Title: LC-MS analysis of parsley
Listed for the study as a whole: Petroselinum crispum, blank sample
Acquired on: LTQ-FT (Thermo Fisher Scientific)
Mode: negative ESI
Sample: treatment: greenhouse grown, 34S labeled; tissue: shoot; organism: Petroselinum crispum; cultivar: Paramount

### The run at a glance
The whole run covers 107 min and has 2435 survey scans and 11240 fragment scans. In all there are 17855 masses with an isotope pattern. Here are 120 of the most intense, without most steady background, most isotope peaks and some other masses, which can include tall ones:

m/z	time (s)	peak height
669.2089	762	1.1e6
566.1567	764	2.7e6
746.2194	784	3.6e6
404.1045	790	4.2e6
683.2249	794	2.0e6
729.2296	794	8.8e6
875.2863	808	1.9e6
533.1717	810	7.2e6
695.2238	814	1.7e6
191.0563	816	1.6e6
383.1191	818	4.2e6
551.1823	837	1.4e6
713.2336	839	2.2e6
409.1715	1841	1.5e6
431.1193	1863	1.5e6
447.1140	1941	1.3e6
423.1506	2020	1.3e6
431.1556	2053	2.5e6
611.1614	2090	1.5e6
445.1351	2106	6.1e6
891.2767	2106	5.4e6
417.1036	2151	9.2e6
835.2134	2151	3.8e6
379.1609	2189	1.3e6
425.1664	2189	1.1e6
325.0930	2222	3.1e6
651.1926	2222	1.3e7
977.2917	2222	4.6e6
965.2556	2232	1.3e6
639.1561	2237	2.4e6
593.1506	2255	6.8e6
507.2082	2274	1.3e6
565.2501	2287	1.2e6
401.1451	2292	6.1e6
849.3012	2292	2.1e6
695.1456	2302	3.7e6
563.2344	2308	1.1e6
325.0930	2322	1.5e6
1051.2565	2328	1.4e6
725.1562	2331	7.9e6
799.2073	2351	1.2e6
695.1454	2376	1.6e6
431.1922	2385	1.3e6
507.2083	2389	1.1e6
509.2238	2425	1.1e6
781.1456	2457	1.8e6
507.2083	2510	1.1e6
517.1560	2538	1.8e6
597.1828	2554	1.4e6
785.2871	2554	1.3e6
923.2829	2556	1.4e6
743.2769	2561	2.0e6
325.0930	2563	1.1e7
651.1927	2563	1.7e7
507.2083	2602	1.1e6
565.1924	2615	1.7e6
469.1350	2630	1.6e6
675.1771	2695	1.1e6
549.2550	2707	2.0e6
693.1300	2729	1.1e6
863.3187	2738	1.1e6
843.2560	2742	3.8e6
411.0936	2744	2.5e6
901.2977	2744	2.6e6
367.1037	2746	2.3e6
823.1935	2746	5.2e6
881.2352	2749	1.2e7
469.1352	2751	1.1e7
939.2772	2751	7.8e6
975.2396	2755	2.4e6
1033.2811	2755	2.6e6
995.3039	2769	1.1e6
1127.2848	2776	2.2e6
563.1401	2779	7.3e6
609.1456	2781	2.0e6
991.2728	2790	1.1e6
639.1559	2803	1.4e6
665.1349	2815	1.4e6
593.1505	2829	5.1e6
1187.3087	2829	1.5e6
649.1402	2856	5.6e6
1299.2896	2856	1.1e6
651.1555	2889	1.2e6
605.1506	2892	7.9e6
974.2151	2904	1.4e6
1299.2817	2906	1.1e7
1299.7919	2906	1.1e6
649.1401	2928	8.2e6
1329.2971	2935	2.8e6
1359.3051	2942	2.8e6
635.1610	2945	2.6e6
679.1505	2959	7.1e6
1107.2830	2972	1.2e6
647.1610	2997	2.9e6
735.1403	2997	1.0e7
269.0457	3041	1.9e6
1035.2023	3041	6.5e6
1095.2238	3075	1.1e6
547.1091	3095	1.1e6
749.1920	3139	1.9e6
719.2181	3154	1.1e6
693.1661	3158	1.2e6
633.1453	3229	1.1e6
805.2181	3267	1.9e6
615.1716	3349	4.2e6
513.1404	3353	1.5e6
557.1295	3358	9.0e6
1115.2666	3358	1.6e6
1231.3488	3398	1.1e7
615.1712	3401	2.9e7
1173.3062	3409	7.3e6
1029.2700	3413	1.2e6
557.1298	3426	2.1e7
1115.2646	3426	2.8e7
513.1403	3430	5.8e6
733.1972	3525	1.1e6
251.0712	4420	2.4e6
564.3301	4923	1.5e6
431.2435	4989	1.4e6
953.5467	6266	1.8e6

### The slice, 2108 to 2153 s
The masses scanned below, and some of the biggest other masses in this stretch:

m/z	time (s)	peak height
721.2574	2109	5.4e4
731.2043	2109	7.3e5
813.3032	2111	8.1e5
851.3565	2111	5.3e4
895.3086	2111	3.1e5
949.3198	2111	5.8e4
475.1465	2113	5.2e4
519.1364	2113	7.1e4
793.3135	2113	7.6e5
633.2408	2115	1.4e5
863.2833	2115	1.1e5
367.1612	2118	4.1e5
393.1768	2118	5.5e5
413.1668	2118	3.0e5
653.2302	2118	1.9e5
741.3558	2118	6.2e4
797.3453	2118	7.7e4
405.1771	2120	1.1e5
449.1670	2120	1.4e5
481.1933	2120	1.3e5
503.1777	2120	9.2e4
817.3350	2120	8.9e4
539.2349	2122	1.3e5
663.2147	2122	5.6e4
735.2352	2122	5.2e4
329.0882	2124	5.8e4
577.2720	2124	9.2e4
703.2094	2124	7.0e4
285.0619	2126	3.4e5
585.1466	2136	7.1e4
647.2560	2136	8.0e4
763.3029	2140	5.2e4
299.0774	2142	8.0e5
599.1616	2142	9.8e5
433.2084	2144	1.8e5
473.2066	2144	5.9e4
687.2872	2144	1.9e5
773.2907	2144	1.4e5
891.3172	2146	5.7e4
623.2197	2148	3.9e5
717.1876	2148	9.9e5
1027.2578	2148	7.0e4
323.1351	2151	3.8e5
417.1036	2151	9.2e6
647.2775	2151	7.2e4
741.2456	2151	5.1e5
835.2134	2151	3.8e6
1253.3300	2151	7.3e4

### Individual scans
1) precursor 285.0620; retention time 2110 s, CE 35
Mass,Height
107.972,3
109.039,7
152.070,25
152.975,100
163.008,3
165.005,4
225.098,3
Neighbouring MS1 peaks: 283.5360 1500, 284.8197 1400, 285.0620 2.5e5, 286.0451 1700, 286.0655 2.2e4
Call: Ranked ion formulas (unconfirmed): C10H13ClF3N2O2-, score 0.57. If right, neutral C10H14ClF3N2O2, [M-H]-.

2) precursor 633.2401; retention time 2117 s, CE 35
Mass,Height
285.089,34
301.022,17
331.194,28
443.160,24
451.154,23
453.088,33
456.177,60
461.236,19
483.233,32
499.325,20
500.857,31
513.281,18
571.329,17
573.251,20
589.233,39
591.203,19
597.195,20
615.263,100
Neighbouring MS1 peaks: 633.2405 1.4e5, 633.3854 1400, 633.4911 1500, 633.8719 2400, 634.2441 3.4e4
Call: Best ion formula, uncertain: C28H41O16-. A better scan would help confirm this. Much of the strong signal is not assigned to this ion.

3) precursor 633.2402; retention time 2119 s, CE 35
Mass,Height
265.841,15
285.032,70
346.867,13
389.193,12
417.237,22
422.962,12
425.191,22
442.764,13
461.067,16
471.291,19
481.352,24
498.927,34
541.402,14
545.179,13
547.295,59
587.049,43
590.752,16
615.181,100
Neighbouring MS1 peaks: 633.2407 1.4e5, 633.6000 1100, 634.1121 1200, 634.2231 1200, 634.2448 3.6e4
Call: Best ion formula, uncertain: C28H41O16-. A better scan would help confirm this. Much of the strong signal is not assigned to this ion.

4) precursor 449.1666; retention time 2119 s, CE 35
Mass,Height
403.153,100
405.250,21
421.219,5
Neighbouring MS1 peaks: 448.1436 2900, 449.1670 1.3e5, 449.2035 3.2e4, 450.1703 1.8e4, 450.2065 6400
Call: Best ion formula, uncertain: C19H29O12-. A better scan would help confirm this. Much of the strong signal is not assigned to this ion.

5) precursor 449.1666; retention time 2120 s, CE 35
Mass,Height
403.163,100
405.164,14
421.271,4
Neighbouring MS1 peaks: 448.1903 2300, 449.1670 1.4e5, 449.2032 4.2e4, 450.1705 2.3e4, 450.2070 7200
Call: Best ion formula, uncertain: C19H29O12-.
Fragment ions:
- 403.163 C18H27O10- loss of CH2O2

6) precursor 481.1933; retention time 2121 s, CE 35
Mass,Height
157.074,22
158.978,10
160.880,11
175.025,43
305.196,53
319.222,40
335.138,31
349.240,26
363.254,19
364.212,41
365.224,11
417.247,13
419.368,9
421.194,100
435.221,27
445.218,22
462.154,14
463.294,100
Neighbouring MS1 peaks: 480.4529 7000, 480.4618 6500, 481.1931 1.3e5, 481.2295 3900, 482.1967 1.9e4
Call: Best ion formula, uncertain: C20H33O13-. Much of the strong signal is not assigned to this ion.

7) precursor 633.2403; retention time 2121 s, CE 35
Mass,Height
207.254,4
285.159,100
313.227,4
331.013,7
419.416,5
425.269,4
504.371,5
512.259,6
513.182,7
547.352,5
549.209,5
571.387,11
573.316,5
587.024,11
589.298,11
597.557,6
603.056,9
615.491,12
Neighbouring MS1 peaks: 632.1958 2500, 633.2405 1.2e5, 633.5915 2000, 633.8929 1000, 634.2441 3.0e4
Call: Best ion formula, uncertain: C28H41O16-. A better scan would help confirm this. Much of the strong signal is not assigned to this ion.

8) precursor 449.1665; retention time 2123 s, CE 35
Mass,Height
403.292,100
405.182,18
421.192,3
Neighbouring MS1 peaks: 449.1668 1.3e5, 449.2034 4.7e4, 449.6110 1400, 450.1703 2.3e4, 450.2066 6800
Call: Best ion formula, uncertain: C19H29O12-. A better scan would help confirm this. Much of the strong signal is not assigned to this ion.

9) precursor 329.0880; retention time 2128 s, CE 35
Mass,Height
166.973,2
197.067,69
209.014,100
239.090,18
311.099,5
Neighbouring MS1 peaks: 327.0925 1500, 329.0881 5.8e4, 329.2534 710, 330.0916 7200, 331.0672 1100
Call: Best ion formula, uncertain: C14H17O9-. A better scan would help confirm this. Much of the strong signal is not assigned to this ion.

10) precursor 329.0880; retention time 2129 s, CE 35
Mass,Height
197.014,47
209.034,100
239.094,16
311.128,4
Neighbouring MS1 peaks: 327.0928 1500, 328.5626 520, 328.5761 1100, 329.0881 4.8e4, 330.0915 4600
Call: Best ion formula, uncertain: C14H17O9-. A better scan would help confirm this. Much of the strong signal is not assigned to this ion.

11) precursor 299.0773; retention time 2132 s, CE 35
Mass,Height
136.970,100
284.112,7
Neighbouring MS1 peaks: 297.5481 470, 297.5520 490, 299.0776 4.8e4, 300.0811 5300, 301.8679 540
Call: Best ion formula, uncertain: C13H15O8-. May be an in-source fragment. Much of the strong signal is not assigned to this ion.

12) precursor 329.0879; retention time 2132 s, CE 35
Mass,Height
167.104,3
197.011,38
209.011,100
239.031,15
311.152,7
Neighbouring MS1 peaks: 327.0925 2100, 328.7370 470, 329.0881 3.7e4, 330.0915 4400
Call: Best ion formula, uncertain: C14H17O9-. A better scan would help confirm this.

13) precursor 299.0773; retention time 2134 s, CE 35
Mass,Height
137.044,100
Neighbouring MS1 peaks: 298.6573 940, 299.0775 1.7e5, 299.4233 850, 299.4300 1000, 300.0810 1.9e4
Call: Best ion formula, uncertain: C13H15O8-. May be an in-source fragment.

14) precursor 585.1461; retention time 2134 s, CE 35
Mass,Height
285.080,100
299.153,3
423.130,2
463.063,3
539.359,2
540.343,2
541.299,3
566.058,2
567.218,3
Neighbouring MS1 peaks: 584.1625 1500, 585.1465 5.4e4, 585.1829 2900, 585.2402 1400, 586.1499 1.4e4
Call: Unknown.

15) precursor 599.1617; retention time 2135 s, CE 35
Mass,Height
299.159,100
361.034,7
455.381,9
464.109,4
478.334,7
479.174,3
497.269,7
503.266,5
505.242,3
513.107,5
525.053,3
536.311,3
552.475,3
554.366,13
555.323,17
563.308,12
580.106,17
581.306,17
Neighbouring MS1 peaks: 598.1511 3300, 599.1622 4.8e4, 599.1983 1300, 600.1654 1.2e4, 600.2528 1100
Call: Best ion formula, uncertain: C26H31O16-. A better scan would help confirm this. Much of the strong signal is not assigned to this ion.

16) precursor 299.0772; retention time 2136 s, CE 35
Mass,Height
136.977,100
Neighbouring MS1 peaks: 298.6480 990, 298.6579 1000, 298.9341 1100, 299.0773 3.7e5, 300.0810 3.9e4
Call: Best ion formula, uncertain: C13H15O8-. May be an in-source fragment. Much of the strong signal is not assigned to this ion.

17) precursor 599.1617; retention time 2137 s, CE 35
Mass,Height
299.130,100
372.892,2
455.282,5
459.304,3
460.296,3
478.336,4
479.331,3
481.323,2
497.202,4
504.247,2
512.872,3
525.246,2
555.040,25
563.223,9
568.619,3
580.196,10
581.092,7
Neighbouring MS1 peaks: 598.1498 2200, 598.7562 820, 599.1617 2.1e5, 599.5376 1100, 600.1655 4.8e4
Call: Best ion formula, uncertain: C26H31O16-.
Fragment ions:
- 299.130 C18H19O4-

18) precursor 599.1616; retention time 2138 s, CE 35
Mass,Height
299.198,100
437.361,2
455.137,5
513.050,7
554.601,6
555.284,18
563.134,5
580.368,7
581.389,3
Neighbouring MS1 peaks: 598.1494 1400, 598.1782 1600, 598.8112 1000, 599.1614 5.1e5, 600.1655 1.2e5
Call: Best ion formula, uncertain: C26H31O16-. A better scan would help confirm this. Much of the strong signal is not assigned to this ion.

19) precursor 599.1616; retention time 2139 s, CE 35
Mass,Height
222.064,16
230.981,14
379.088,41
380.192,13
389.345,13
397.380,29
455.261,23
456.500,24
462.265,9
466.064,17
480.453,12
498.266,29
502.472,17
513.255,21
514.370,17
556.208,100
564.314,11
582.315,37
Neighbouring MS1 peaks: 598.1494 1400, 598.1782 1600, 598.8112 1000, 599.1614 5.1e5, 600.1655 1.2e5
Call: Best ion formula, uncertain: C26H31O16-. A better scan would help confirm this. Much of the strong signal is not assigned to this ion.

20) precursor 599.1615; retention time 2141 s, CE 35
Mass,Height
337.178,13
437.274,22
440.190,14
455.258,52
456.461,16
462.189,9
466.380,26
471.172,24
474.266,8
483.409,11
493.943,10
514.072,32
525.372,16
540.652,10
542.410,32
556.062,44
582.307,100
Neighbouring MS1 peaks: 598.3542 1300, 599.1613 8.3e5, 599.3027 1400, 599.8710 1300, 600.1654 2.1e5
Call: Best ion formula, uncertain: C26H31O16-. A better scan would help confirm this. Much of the strong signal is not assigned to this ion.

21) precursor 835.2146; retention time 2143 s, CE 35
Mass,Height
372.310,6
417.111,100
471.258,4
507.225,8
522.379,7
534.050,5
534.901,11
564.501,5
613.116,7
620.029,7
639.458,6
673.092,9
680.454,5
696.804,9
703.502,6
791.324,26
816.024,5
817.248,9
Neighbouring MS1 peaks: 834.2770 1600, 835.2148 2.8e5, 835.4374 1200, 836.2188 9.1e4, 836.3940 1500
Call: Best ion formula, uncertain: C34H43O24-.

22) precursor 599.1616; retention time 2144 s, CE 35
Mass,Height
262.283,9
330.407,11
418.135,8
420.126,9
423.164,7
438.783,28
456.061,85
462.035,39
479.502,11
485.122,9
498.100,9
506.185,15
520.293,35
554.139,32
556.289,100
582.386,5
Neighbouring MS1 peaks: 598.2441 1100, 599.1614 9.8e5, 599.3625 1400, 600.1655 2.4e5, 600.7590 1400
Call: Best ion formula, uncertain: C26H31O16-. A better scan would help confirm this. Much of the strong signal is not assigned to this ion.

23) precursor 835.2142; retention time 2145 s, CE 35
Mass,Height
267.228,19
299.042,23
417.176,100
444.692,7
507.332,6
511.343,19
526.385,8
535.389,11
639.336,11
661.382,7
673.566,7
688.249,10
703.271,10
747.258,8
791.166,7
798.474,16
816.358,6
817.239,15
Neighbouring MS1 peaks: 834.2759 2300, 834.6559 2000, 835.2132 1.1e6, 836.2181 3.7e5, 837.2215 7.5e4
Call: Best ion formula, uncertain: C34H43O24-.

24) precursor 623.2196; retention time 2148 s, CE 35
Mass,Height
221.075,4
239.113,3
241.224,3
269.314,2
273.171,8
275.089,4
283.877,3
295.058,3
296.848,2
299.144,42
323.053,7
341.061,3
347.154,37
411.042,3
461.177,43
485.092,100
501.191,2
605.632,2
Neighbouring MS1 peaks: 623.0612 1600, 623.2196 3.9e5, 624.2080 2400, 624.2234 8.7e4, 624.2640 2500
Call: Ranked ion formulas (unconfirmed): C27H35N4O13-, score 0.14.

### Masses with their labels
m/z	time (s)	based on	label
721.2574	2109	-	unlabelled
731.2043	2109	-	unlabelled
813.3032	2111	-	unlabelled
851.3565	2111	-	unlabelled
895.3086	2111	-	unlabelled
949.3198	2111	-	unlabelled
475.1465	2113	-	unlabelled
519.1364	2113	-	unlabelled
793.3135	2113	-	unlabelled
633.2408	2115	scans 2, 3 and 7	tentatively C28H41O16- (the spectrum may be mixed)
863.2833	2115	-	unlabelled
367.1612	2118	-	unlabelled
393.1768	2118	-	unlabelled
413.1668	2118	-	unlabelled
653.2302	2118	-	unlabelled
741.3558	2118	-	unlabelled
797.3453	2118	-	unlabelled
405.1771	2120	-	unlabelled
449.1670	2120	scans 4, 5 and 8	tentatively C19H29O12- (the spectrum may be mixed)
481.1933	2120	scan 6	tentatively C20H33O13- (the spectrum may be mixed)
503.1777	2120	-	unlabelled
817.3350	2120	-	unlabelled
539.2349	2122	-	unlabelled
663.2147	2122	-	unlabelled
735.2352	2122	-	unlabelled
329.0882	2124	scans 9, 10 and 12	tentatively C14H17O9- (the spectrum may be mixed)
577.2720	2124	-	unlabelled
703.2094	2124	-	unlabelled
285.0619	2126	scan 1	unlabelled
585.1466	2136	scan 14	unlabelled
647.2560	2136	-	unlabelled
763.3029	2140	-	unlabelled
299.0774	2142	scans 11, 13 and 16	tentatively C13H15O8- (the spectrum may be mixed)
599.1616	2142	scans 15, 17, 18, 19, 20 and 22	tentatively C26H31O16- (the spectrum may be mixed)
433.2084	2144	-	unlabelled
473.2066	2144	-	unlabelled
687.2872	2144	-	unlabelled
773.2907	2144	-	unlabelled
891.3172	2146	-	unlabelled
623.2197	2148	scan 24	unlabelled
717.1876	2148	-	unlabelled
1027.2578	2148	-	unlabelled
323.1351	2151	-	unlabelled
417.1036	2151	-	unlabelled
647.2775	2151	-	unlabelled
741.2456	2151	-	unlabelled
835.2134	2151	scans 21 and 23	tentatively C34H43O24-
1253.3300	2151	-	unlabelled